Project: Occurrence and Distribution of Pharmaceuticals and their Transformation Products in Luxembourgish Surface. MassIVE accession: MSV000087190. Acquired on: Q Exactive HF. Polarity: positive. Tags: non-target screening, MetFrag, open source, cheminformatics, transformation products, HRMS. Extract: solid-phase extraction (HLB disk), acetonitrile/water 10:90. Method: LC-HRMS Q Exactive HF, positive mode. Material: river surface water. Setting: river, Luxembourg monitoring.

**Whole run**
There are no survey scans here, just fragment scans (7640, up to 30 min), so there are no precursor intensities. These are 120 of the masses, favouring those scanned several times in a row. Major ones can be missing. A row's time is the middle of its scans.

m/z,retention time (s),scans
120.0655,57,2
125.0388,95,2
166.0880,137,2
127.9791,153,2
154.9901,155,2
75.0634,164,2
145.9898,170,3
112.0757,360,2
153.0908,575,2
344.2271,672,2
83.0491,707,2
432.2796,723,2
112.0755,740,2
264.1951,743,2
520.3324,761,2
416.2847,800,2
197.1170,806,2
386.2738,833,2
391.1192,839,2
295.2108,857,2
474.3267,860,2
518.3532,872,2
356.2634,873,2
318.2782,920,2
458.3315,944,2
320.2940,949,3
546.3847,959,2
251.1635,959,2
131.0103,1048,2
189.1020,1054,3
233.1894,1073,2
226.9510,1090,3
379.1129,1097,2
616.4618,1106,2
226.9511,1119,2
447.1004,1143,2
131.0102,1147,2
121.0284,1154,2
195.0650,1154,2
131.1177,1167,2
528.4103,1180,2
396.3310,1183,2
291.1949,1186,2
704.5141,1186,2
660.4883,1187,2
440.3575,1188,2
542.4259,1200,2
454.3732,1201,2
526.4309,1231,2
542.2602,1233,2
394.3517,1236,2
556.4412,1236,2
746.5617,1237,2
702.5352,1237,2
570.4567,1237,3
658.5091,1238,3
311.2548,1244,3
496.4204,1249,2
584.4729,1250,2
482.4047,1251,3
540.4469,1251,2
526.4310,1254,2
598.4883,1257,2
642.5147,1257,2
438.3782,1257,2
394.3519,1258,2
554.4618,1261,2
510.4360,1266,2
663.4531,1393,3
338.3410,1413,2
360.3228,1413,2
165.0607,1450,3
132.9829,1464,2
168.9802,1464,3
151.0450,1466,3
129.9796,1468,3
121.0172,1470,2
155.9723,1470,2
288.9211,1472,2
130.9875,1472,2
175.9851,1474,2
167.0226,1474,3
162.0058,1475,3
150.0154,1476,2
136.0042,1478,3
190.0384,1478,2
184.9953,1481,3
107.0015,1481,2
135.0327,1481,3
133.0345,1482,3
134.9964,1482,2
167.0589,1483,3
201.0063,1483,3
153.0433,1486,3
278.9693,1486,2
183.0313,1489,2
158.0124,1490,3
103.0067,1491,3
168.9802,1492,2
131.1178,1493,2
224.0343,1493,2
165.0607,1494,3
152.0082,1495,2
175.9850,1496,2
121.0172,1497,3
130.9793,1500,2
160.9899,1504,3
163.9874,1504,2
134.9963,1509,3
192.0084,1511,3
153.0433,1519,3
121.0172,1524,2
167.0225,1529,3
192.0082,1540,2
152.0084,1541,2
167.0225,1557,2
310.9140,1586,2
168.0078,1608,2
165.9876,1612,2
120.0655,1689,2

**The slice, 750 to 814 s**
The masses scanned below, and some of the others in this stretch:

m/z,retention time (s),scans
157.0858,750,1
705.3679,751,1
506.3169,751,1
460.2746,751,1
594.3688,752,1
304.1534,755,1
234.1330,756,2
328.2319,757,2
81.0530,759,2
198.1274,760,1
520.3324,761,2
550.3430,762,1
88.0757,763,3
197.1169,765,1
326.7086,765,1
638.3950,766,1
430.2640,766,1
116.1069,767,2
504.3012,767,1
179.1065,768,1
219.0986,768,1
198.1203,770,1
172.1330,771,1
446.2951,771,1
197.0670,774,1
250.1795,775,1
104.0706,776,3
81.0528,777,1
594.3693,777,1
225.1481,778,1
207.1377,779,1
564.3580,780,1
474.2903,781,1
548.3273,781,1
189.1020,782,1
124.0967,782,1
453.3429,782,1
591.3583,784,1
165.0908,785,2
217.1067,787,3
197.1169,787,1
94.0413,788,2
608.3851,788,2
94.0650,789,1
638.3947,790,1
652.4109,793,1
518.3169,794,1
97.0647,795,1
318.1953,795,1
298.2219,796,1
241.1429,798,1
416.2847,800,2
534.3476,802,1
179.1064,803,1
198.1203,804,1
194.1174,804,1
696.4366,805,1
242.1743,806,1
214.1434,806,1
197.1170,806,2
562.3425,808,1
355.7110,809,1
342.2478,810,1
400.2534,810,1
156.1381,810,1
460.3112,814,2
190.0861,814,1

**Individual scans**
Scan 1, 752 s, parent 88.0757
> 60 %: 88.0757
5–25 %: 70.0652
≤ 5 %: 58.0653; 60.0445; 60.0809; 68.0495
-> Composition C4H10NO+; not identified further. Confidence 0.91.
Assigned peaks: 58.0653: C3H8N+ (loss of CH2O); 60.0809: C3H10N+ (loss of CO); 70.0652: C4H8N+ (loss of H2O); 88.0757: C4H10NO+ (precursor)

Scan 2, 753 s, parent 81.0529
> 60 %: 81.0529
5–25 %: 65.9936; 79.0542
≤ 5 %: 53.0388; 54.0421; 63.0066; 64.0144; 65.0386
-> Ion formula probably C5H6N+. What was isolated is the M+1 isotope of that ion.

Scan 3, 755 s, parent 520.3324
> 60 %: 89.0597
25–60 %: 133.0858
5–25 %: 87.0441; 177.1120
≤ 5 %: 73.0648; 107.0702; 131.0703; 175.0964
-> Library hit: undecaethylene glycol; C22H46O12; [M+NH4]+; O(CCOCCOCCO)CCOCCOCCOCCOCCOCCOCCOCCO.
Assigned peaks: 73.0648: C4H9O+; 87.0441: C4H7O2+; 89.0597: C4H9O2+ (*CCOCCO); 131.0703: C6H11O3+; 133.0858: C6H13O3+ (*CCOCCOCCO); 175.0964: C8H15O4+; 177.1120: C8H17O4+ (*CCOCCOCCOCCO)

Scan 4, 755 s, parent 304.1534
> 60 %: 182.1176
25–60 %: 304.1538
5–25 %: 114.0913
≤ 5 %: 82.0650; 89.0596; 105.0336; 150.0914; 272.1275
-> Putatively Cocaine (C17H21NO4, [M+H]+): C1C(OC(=O)c2ccccc2)C(C(=O)OC)C2CCC1N2C.
Assigned peaks: 82.0650: C5H8N+; 105.0336: C7H5O+ benzoyl; 150.0914: C9H12NO+; 182.1176: C10H16NO2+ (*C1CC2CCC(C1C(=O)OC)N2C); 272.1275: C16H18NO3+ (loss of CH4O); 304.1538: C17H22NO4+ (precursor)

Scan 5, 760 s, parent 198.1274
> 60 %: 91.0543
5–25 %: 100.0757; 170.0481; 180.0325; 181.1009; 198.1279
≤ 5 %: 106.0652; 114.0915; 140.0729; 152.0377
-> Composition C14H16N+; not identified further. Confidence 1.00.
Assigned peaks: 91.0543: C7H7+; 106.0652: C7H8N+ (loss of C7H8); 181.1009: C14H13+ (loss of NH3); 198.1279: C14H16N+ (precursor)

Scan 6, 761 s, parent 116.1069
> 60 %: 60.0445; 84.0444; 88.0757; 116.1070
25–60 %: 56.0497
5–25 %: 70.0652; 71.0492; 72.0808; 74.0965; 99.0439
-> Composition C6H14NO+; not identified further. Confidence 1.00.
Assigned peaks: 56.0497: C3H6N+ (loss of C3H8O); 60.0445: C2H6NO+ (loss of C4H8); 70.0652: C4H8N+ (loss of C2H6O); 71.0492: C4H7O+ (loss of C2H7N); 72.0808: C4H10N+ (loss of C2H4O); 74.0965: C4H12N+ (loss of C2H2O); 88.0757: C4H10NO+ (loss of C2H4); 116.1070: C6H14NO+ (precursor)

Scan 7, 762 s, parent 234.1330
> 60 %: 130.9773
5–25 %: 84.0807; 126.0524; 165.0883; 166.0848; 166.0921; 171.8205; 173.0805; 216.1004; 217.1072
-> Ion formula probably C10H20NO5+. Another ion of the same compound would help confirm this.

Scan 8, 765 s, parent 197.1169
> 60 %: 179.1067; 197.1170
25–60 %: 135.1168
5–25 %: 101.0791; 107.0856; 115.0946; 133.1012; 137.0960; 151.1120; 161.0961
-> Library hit: Loliolide; C11H16O3; [M+H]+; CC1(C)CC(O)CC2(C)OC(=O)C=C12.
Assigned peaks: 107.0856: C8H11+ (loss of C3H6O3); 133.1012: C10H13+ (loss of CH2O2 + H2O); 135.1168: C10H15+ (loss of CH2O3); 137.0960: C9H13O+ (loss of C2H4O2); 151.1120: C10H15O+ (loss of CH2O2); 161.0961: C11H13O+ (loss of 2 H2O); 179.1067: C11H15O2+ (loss of H2O); 197.1170: C11H17O3+ (precursor)

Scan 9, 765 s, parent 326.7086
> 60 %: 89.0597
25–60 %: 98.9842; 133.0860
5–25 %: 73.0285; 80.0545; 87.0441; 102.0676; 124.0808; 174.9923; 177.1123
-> Low-mass fragments fit 89.0597 C4H9O2+, 87.0441 C4H7O2+, 73.0285 C3H5O2+.

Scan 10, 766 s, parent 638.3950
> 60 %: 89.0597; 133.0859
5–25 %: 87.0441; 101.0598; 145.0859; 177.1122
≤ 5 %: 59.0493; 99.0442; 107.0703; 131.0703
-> C27H60NO15+; most likely C27H56O15 as [M+NH4]+. No structure assigned. Confidence 0.96.
Chance of each structure for C27H56O15 [M+NH4]+: OCCOCCOCCOCCOCCOCCOCCOCCOCCOCCOCCOCOCCOCCO: 11%; OCCOCCOCCOCCOCCOCCOCC(O)COCCOCCOCCOCCOCCOCCO (in silico): 10%; none of these: 79%
Assigned peaks: 87.0441: C4H7O2+; 89.0597: C4H9O2+; 101.0598: C5H9O2+; 133.0859: C6H13O3+; 145.0859: C7H13O3+; 177.1122: C8H17O4+

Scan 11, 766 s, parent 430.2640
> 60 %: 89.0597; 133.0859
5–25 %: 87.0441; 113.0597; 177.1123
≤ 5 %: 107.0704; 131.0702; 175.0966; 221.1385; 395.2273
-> C18H40NO10+; most likely C18H36O10 as [M+NH4]+. No structure assigned. Confidence 0.97.
Chance of each structure for C18H36O10 [M+NH4]+: O=C(O)CCCOCCOCCOCCOCCOCCOCCOCCO (in silico): 8%; COC(=O)CCOCCOCCOCCOCCOCCOCCOCCO: 8%; O=CCOCCOCCOCCOCCOCCOCCOCCOCCO (in silico): 4%; none of these: 80%
Assigned peaks: 87.0441: C4H7O2+; 89.0597: C4H9O2+; 113.0597: C6H9O2+; 131.0702: C6H11O3+; 133.0859: C6H13O3+; 177.1123: C8H17O4+

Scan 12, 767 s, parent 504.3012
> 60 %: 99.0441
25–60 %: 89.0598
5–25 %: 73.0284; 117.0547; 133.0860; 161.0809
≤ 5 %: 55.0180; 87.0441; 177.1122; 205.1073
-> C21H46NO12+; most likely C21H42O12 as [M+NH4]+. No structure assigned. Confidence 0.94.
Chance of each structure for C21H42O12 [M+NH4]+: O=C(O)CCOCCOCCOCCOCCOCCOCCOCCOCCOCCO: 26%; O=C(CCOCCOCCOCCOCCOCCOCCOCCOCCO)OCCO (in silico): 7%; none of these: 67%
Assigned peaks: 73.0284: C3H5O2+; 87.0441: C4H7O2+; 89.0598: C4H9O2+; 99.0441: C5H7O2+; 117.0547: C5H9O3+; 133.0860: C6H13O3+; 161.0809: C7H13O4+

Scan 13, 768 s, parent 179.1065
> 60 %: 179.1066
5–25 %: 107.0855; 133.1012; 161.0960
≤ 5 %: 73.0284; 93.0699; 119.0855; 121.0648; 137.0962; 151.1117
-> Elutes with scan 8, and together they fit one molecule, C11H16O3, as [M+H]+ there and [M+H-H2O]+ here. That would make the ion C11H15O2+.
Assigned peaks: 73.0284: C3H5O2+; 93.0699: C7H9+ (loss of C4H6O2); 107.0855: C8H11+ (loss of C3H4O2); 119.0855: C9H11+ (loss of C2H4O2); 121.0648: C8H9O+ (loss of C3H6O); 133.1012: C10H13+ (loss of CH2O2); 137.0962: C9H13O+ (loss of C2H2O); 151.1117: C10H15O+ (loss of CO); 161.0960: C11H13O+ (loss of H2O); 179.1066: C11H15O2+ (precursor)

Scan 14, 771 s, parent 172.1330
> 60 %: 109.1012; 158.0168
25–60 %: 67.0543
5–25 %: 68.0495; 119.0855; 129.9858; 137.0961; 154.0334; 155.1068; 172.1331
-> Composition C9H18NO2+; not identified further. Confidence 1.00.
Assigned peaks: 67.0543: C5H7+; 68.0495: C4H6N+; 109.1012: C8H13+ (loss of CH5NO2); 119.0855: C9H11+ (loss of 2 H2O + NH3); 137.0961: C9H13O+ (loss of H2O + NH3); 155.1068: C9H15O2+ (loss of NH3); 172.1331: C9H18NO2+ (precursor)

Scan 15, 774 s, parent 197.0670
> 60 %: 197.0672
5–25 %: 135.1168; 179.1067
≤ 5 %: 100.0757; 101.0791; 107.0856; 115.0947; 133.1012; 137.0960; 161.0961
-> Not annotated.

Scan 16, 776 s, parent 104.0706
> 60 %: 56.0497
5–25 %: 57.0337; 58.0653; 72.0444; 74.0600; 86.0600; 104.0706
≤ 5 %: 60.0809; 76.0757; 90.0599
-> C4H10NO2+; most likely C4H9NO2 as [M+H]+. No structure assigned. Confidence 0.88.
Assigned peaks: 56.0497: C3H6N+ (loss of CH4O2); 57.0337: C3H5O+ (loss of CH5NO); 58.0653: C3H8N+ (loss of CH2O2); 72.0444: C3H6NO+ (loss of CH4O); 74.0600: C3H8NO+ (loss of CH2O); 86.0600: C4H8NO+ (loss of H2O); 104.0706: C4H10NO2+ (precursor)

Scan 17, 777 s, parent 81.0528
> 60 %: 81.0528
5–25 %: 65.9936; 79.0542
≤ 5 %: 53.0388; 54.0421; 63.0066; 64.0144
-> Ion formula probably C5H6N+. What was isolated is the M+1 isotope of that ion.

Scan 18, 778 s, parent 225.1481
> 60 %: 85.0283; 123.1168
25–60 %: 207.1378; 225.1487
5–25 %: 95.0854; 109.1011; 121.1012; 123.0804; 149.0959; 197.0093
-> Composition C13H21O3+; not identified further. Confidence 1.00.
Assigned peaks: 85.0283: C4H5O2+; 95.0854: C7H11+; 109.1011: C8H13+; 121.1012: C9H13+; 123.0804: C8H11O+; 123.1168: C9H15+; 149.0959: C10H13O+ (loss of C3H8O2); 207.1378: C13H19O2+ (loss of H2O); 225.1487: C13H21O3+ (precursor)

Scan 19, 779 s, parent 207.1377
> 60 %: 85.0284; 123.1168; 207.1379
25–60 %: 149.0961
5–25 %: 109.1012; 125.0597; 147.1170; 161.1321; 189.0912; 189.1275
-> Composition C13H19O2+; not identified further. Confidence 0.99.
Assigned peaks: 85.0284: C4H5O2+; 109.1012: C8H13+ (loss of C5H6O2); 123.1168: C9H15+ (loss of C4H4O2); 125.0597: C7H9O2+ (loss of C6H10); 147.1170: C11H15+ (loss of C2H4O2); 149.0961: C10H13O+ (loss of C3H6O); 161.1321: C12H17+ (loss of CH2O2); 189.1275: C13H17O+ (loss of H2O); 207.1379: C13H19O2+ (precursor)

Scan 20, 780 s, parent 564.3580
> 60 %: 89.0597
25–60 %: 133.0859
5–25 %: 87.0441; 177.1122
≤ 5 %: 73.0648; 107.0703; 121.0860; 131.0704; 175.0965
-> Tentative: dodecaethylene glycol (C24H50O13, [M+NH4]+), OCCOCCOCCOCCOCCOCCOCCOCCOCCOCCOCCOCCO, or a close isomer.
Assigned peaks: 73.0648: C4H9O+; 87.0441: C4H7O2+; 89.0597: C4H9O2+; 131.0704: C6H11O3+; 133.0859: C6H13O3+; 175.0965: C8H15O4+; 177.1122: C8H17O4+

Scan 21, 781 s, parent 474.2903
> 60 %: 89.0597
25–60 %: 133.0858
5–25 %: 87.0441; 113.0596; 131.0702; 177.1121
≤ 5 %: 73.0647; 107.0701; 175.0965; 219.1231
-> C20H44NO11+; most likely C20H40O11 as [M+NH4]+. No structure assigned. Confidence 0.90.
Chance of each structure for C20H40O11 [M+NH4]+: O=C(O)CCCOCCOCCOCCOCCOCCOCCOCCOCCO (in silico): 7%; COC(=O)CCOCCOCCOCCOCCOCCOCCOCCOCCO: 6%; none of these: 87%
Assigned peaks: 87.0441: C4H7O2+; 89.0597: C4H9O2+; 113.0596: C6H9O2+; 131.0702: C6H11O3+; 133.0858: C6H13O3+; 177.1121: C8H17O4+

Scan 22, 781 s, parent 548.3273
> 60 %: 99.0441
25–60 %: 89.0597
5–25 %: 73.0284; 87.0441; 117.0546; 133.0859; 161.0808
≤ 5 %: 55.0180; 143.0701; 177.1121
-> C23H50NO13+; most likely C23H46O13 as [M+NH4]+. No structure assigned. Confidence 0.96.
Chance of each structure for C23H46O13 [M+NH4]+: O=C(O)CCOCCOCCOCCOCCOCCOCCOCCOCCOCCOCCO: 13%; O=C(CCOCCOCCOCCOCCOCCOCCOCCOCCOCCO)OCCO (in silico): 8%; none of these: 79%
Assigned peaks: 73.0284: C3H5O2+; 87.0441: C4H7O2+; 89.0597: C4H9O2+; 99.0441: C5H7O2+; 117.0546: C5H9O3+; 133.0859: C6H13O3+; 161.0808: C7H13O4+

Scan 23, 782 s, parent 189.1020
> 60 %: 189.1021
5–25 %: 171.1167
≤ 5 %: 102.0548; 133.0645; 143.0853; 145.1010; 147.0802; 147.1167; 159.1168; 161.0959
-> Ion formula probably C11H13N2O+.

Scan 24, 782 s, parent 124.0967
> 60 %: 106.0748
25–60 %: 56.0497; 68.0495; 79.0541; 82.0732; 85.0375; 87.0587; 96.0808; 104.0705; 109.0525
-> Ion formula probably C4H14NO3+. Another ion of the same compound would help confirm this.

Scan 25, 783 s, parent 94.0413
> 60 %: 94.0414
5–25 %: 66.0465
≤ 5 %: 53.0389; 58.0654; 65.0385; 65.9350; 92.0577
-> Precursor loses CO to 66.0465. Low-mass fragments fit 65.0385 C5H5+, 58.0654 C3H8N+, 53.0389 C4H5+.

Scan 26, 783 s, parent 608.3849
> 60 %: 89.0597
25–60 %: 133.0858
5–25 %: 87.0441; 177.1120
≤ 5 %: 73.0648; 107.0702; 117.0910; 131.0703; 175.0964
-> [M+NH4]+ of C26H54O14. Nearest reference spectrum HO-PEG13-OH, OCCOCCOCCOCCOCCOCCOCCOCCOCCOCCOCCOCCOCCO; the fit is partial, so an isomer is as likely.
Assigned peaks: 73.0648: C4H9O+; 87.0441: C4H7O2+; 89.0597: C4H9O2+; 117.0910: C6H13O2+; 133.0858: C6H13O3+; 177.1120: C8H17O4+

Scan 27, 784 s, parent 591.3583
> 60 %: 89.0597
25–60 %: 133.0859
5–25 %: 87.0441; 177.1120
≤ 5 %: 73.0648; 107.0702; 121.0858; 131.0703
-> Comes out with scan 26, and together they fit one molecule, C26H54O14, as [M+NH4]+ there and [M+H]+ here. Level 3: C26H54O14 | [M+H]+ | HO-PEG13-OH or isomer | OCCOCCOCCOCCOCCOCCOCCOCCOCCOCCOCCOCCOCCO.
Assigned peaks: 87.0441: C4H7O2+; 89.0597: C4H9O2+; 131.0703: C6H11O3+; 133.0859: C6H13O3+; 177.1120: C8H17O4+

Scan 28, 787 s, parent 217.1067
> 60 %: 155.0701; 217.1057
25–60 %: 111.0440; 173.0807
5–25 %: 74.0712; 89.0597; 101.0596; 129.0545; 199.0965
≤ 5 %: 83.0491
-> Tentatively Lactone G (AA-DEG), O=C1CCCCC(=O)OCCOCCO1 or a related isomer (C10H16O5, [M+H]+). Confidence 0.62.
Chance of each structure for C10H16O5 [M+H]+: Lactone G (AA-DEG), O=C1CCCCC(=O)OCCOCCO1: 47%; none of these: 53%
Assigned peaks: 83.0491: C5H7O+; 89.0597: C4H9O2+; 101.0596: C5H9O2+; 111.0440: C6H7O2+; 129.0545: C6H9O3+ (loss of C4H8O2); 155.0701: C8H11O3+ (loss of C2H6O2); 173.0807: C8H13O4+ (loss of C2H4O); 199.0965: C10H15O4+ (loss of H2O); 217.1057: C10H17O5+ (precursor)

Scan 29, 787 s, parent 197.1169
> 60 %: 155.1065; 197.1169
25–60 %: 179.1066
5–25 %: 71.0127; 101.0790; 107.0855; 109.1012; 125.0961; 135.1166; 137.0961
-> Composition C11H17O3+; not identified further. Confidence 1.00.
Assigned peaks: 71.0127: C3H3O2+; 107.0855: C8H11+ (loss of C3H6O3); 109.1012: C8H13+ (loss of C3H4O3); 125.0961: C8H13O+ (loss of C3H4O2); 135.1166: C10H15+ (loss of CH2O3); 137.0961: C9H13O+ (loss of C2H4O2); 155.1065: C9H15O2+ (loss of C2H2O); 179.1066: C11H15O2+ (loss of H2O); 197.1169: C11H17O3+ (precursor)

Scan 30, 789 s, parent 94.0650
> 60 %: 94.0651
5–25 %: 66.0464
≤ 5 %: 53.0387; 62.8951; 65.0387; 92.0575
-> Composition C6H8N+; not identified further. Confidence 1.00.
Assigned peaks: 53.0387: C4H5+ (loss of C2H3N); 65.0387: C5H5+ (loss of CH3N); 94.0651: C6H8N+ (precursor)

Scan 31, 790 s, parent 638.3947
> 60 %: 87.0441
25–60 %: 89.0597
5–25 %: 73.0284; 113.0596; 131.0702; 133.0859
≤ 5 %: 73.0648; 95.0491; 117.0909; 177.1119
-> Ion formula probably C27H60NO15+. Confidence 0.72.
Assigned peaks: 73.0284: C3H5O2+; 73.0648: C4H9O+; 87.0441: C4H7O2+; 89.0597: C4H9O2+; 113.0596: C6H9O2+; 131.0702: C6H11O3+; 133.0859: C6H13O3+

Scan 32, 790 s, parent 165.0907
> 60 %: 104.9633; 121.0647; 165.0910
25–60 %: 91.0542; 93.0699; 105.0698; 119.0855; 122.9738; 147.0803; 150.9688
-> Composition C10H13O2+; not identified further. Possibly formed in the source. Confidence 1.00.
Assigned peaks: 91.0542: C7H7+ (loss of C3H6O2); 93.0699: C7H9+ (loss of C3H4O2); 105.0698: C8H9+ (loss of C2H4O2); 119.0855: C9H11+ (loss of CH2O2); 121.0647: C8H9O+ (loss of C2H4O); 147.0803: C10H11O+ (loss of H2O); 165.0910: C10H13O2+ (precursor)

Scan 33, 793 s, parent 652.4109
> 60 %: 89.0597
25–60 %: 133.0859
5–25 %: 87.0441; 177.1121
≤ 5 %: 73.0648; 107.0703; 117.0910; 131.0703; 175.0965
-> Tentative: HO-PEG14-OH (C28H58O15, [M+NH4]+), OCCOCCOCCOCCOCCOCCOCCOCCOCCOCCOCCOCCOCCOCCO, or a close isomer.
Assigned peaks: 73.0648: C4H9O+; 87.0441: C4H7O2+; 89.0597: C4H9O2+; 117.0910: C6H13O2+; 131.0703: C6H11O3+; 133.0859: C6H13O3+; 175.0965: C8H15O4+; 177.1121: C8H17O4+

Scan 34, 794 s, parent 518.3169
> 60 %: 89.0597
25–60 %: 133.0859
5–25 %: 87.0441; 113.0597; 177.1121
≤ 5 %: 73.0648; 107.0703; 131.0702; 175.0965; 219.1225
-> C22H48NO12+; most likely C22H44O12 as [M+NH4]+. No structure assigned. Confidence 0.96.
Chance of each structure: COC(=O)CCOCCOCCOCCOCCOCCOCCOCCOCCOCCO as [M+NH4]+: 10%; OCCOCCOCCOCCOCCOC=COCCOCCOCCOCCOCCO as [M+NH4]+ (in silico): 7%; NOCCOCCOCCOCCOCCOCCOCCOCCOCCOCCOCCO as [M+H]+: 3%; none of these: 80%
Assigned peaks: 87.0441: C4H7O2+; 89.0597: C4H9O2+; 113.0597: C6H9O2+; 131.0702: C6H11O3+; 133.0859: C6H13O3+; 177.1121: C8H17O4+

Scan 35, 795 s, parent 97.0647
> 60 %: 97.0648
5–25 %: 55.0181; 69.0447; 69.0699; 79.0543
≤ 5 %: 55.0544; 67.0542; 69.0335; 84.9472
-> C6H9O+; most likely C6H8O as [M+H]+. No structure assigned. Confidence 0.85.
Chance of each structure for C6H8O [M+H]+: 2-cyclohexen-1-one, O=C1C=CCCC1: 25%; 3-methyl-2-cyclopenten-1-one, CC1=CC(=O)CC1: 11%; CC1=CCCC1=O: 6%; none of these: 58%
Assigned peaks: 55.0181: C3H3O+ (loss of C3H6); 55.0544: C4H7+ (loss of C2H2O); 67.0542: C5H7+ (loss of CH2O); 69.0335: C4H5O+ (loss of C2H4); 69.0699: C5H9+ (loss of CO); 79.0543: C6H7+ (loss of H2O); 97.0648: C6H9O+ (precursor)

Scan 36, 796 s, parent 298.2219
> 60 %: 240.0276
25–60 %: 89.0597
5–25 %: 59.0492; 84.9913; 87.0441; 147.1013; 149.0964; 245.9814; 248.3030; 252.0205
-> Low-mass fragments fit 89.0597 C4H9O2+, 87.0441 C4H7O2+, 59.0492 C3H7O+.

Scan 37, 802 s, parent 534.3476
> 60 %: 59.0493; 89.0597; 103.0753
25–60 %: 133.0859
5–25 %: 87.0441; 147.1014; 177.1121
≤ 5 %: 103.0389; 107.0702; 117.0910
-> Likely COCCOCCOCCOCCOCCOCCOCCOCCOCCOCCOCCO (C23H48O12, [M+NH4]+). Confidence 0.72.
Chance of each structure for C23H48O12 [M+NH4]+: COCCOCCOCCOCCOCCOCCOCCOCCOCCOCCOCCO: 72%; none of these: 28%
Assigned peaks: 59.0493: C3H7O+; 87.0441: C4H7O2+; 89.0597: C4H9O2+; 103.0753: C5H11O2+ (*CCOCCOC); 133.0859: C6H13O3+; 147.1014: C7H15O3+ (*CCOCCOCCOC); 177.1121: C8H17O4+

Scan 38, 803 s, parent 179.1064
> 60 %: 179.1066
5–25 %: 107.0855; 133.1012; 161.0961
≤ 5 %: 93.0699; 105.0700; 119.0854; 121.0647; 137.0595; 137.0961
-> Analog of Loliolide (CC1(C)CC(O)CC2(C)OC(=O)C=C12); mass difference -18.0106, -H2O. Ion formula C11H15O2+. Reads as water lost: an anhydro form, or an in-source dehydration ion of the same compound. Treat the relationship as a lead only.
Assigned peaks: 93.0699: C7H9+ (loss of C4H6O2); 105.0700: C8H9+ (loss of C3H6O2); 107.0855: C8H11+ (loss of C3H4O2); 119.0854: C9H11+ (loss of C2H4O2); 121.0647: C8H9O+ (loss of C3H6O); 133.1012: C10H13+ (loss of CH2O2); 137.0595: C8H9O2+ (loss of C3H6); 137.0961: C9H13O+ (loss of C2H2O); 161.0961: C11H13O+ (loss of H2O); 179.1066: C11H15O2+ (precursor)

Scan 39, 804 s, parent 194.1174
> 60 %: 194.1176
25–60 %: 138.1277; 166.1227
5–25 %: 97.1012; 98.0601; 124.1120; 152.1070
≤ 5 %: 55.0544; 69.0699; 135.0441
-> Composition C11H16NO2+; not identified further. Confidence 0.92.
Assigned peaks: 55.0544: C4H7+; 69.0699: C5H9+; 97.1012: C7H13+ (loss of C4H3NO2); 98.0601: C5H8NO+ (loss of C6H8O); 124.1120: C8H14N+ (loss of C3H2O2); 135.0441: C8H7O2+ (loss of C3H9N); 138.1277: C9H16N+ (loss of C2O2); 152.1070: C9H14NO+ (loss of C2H2O); 166.1227: C10H16NO+ (loss of CO); 194.1176: C11H16NO2+ (precursor)

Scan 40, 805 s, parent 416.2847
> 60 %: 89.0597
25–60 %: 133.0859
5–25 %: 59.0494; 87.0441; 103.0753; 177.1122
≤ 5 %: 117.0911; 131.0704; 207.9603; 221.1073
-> C18H42NO9+; most likely C18H38O9 as [M+NH4]+. No structure assigned. Confidence 0.98. Class: Organooxygen compounds.
Chance of each structure for C18H38O9 [M+NH4]+: CC(O)COC(C)COCCOCCOCCOCCOCCOCCO (in silico): 13%; COCCOCCOCCOCCOCCOCCOCCOCCCO: 5%; COCCOCCOCCOCCOCCOCCOCCOCCOC: 5%; CC(CO)OCC(C)OCCOCCOCCOCCOCCOCCO (in silico): 3%; none of these: 74%
Assigned peaks: 59.0494: C3H7O+; 87.0441: C4H7O2+; 89.0597: C4H9O2+; 103.0753: C5H11O2+; 133.0859: C6H13O3+; 177.1122: C8H17O4+

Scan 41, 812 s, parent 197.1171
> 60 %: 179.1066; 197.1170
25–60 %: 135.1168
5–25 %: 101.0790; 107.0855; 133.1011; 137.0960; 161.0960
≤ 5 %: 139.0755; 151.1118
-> Level 2: Loliolide | C11H16O3 | [M+H]+ | CC1(C)CC(O)CC2(C)OC(=O)C=C12.
Assigned peaks: 107.0855: C8H11+ (loss of C3H6O3); 133.1011: C10H13+ (loss of CH2O2 + H2O); 135.1168: C10H15+ (loss of CH2O3); 137.0960: C9H13O+ (loss of C2H4O2); 151.1118: C10H15O+ (loss of CH2O2); 161.0960: C11H13O+ (loss of 2 H2O); 179.1066: C11H15O2+ (loss of H2O); 197.1170: C11H17O3+ (precursor)

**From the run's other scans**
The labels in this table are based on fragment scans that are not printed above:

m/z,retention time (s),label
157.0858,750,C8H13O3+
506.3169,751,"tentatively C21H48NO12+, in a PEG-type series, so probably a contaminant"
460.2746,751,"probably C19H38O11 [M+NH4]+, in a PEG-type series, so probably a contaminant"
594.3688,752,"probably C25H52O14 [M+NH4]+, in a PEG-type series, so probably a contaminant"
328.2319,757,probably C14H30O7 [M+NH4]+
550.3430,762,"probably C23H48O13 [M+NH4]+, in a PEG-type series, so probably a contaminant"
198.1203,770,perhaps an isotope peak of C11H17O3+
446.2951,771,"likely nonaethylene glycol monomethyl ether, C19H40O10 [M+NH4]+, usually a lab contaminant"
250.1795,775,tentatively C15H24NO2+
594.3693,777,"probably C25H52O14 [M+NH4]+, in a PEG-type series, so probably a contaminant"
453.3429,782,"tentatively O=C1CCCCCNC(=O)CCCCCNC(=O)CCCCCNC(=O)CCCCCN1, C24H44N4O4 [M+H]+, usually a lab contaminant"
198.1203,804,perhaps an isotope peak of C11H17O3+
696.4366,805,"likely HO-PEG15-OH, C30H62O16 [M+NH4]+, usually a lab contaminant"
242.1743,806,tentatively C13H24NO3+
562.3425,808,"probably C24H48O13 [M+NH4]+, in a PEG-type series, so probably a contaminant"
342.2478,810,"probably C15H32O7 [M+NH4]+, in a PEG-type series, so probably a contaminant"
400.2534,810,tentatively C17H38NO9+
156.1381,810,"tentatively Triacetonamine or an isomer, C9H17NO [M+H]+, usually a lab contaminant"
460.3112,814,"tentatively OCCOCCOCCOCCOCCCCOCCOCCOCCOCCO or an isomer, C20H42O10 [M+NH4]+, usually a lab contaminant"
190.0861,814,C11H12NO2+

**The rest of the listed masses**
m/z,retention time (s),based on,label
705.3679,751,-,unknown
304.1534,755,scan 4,"putatively Cocaine, C17H21NO4 [M+H]+"
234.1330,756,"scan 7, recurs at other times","tentatively C10H20NO5+ (perhaps background, or a peak's tail)"
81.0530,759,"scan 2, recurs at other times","perhaps an isotope peak of C5H6N+ (perhaps background, or a peak's tail)"
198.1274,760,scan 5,C14H16N+
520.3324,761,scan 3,"putatively undecaethylene glycol, C22H46O12 [M+NH4]+, usually a lab contaminant"
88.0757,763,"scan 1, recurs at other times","C4H10NO+ (perhaps background, or a peak's tail)"
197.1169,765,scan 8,"putatively Loliolide, C11H16O3 [M+H]+"
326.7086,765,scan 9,unknown
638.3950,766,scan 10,"probably C27H56O15 [M+NH4]+, in a PEG-type series, so probably a contaminant"
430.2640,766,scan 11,"probably C18H36O10 [M+NH4]+, in a PEG-type series, so probably a contaminant"
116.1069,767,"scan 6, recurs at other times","C6H14NO+ (perhaps background, or a peak's tail)"
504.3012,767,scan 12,"probably C21H42O12 [M+NH4]+, in a PEG-type series, so probably a contaminant"
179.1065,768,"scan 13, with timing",probably [M+H-H2O]+ of the molecule that gives 197.1169 (putatively Loliolide)
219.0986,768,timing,probably [M+Na]+ of the molecule that gives 197.1169 (putatively Loliolide)
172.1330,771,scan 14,C9H18NO2+
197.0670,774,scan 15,unknown
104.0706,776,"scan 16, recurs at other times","probably C4H9NO2 [M+H]+ (perhaps background, or a peak's tail)"
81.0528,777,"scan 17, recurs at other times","perhaps an isotope peak of C5H6N+ (perhaps background, or a peak's tail)"
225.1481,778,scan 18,C13H21O3+
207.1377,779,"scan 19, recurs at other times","C13H19O2+ (perhaps background, or a peak's tail)"
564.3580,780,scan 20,"tentatively dodecaethylene glycol or an isomer, C24H50O13 [M+NH4]+, usually a lab contaminant"
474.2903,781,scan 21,"probably C20H40O11 [M+NH4]+, in a PEG-type series, so probably a contaminant"
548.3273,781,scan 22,"probably C23H46O13 [M+NH4]+, in a PEG-type series, so probably a contaminant"
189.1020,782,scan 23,tentatively C11H13N2O+
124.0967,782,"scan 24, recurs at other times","tentatively C4H14NO3+ (perhaps background, or a peak's tail)"
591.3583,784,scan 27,"tentatively HO-PEG13-OH or an isomer, C26H54O14 [M+H]+, usually a lab contaminant"
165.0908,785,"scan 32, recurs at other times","C10H13O2+ (perhaps background, or a peak's tail)"
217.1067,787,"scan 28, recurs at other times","tentatively Lactone G (AA-DEG) or an isomer, C10H16O5 [M+H]+, usually a lab contaminant (perhaps background, or a peak's tail)"
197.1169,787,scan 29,C11H17O3+
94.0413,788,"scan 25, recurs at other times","unknown (perhaps background, or a peak's tail)"
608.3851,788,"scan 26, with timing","probably [M+NH4]+ of the molecule that gives 591.3583 (tentatively HO-PEG13-OH or an isomer), usually a lab contaminant"
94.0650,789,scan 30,C6H8N+
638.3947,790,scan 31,"tentatively C27H60NO15+, in a PEG-type series, so probably a contaminant"
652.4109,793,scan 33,"tentatively HO-PEG14-OH or an isomer, C28H58O15 [M+NH4]+, usually a lab contaminant"
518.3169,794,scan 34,"probably C22H44O12 [M+NH4]+, in a PEG-type series, so probably a contaminant"
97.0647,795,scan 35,probably C6H8O [M+H]+
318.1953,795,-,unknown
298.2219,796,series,"probably a PEG-type polymer or detergent, one of a series 44.026 Da apart in neutral mass"
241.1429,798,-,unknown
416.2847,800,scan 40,probably C18H38O9 [M+NH4]+
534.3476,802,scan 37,"likely COCCOCCOCCOCCOCCOCCOCCOCCOCCOCCOCCO, C23H48O12 [M+NH4]+, usually a lab contaminant"
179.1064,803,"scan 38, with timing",probably [M+H-H2O]+ of the molecule that gives 197.1170 (putatively Loliolide)
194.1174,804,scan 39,C11H16NO2+
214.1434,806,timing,probably [M+NH4]+ of the molecule that gives 197.1170 (putatively Loliolide)
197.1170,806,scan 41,"putatively Loliolide, C11H16O3 [M+H]+"
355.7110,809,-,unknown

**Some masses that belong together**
- At 765 s, 3 masses probably come from one molecule, putatively Loliolide (C11H16O3): 197.1169 [M+H]+, 219.0986 [M+Na]+ and 179.1065 [M+H-H2O]+.
- At 784 s, 2 masses probably come from one molecule, tentatively HO-PEG13-OH or an isomer (C26H54O14), usually a lab contaminant: 591.3583 [M+H]+ and 608.3851 [M+NH4]+.
- At 806 s, 3 masses probably come from one molecule, putatively Loliolide (C11H16O3): 197.1170 [M+H]+, 214.1434 [M+NH4]+ and 179.1064 [M+H-H2O]+.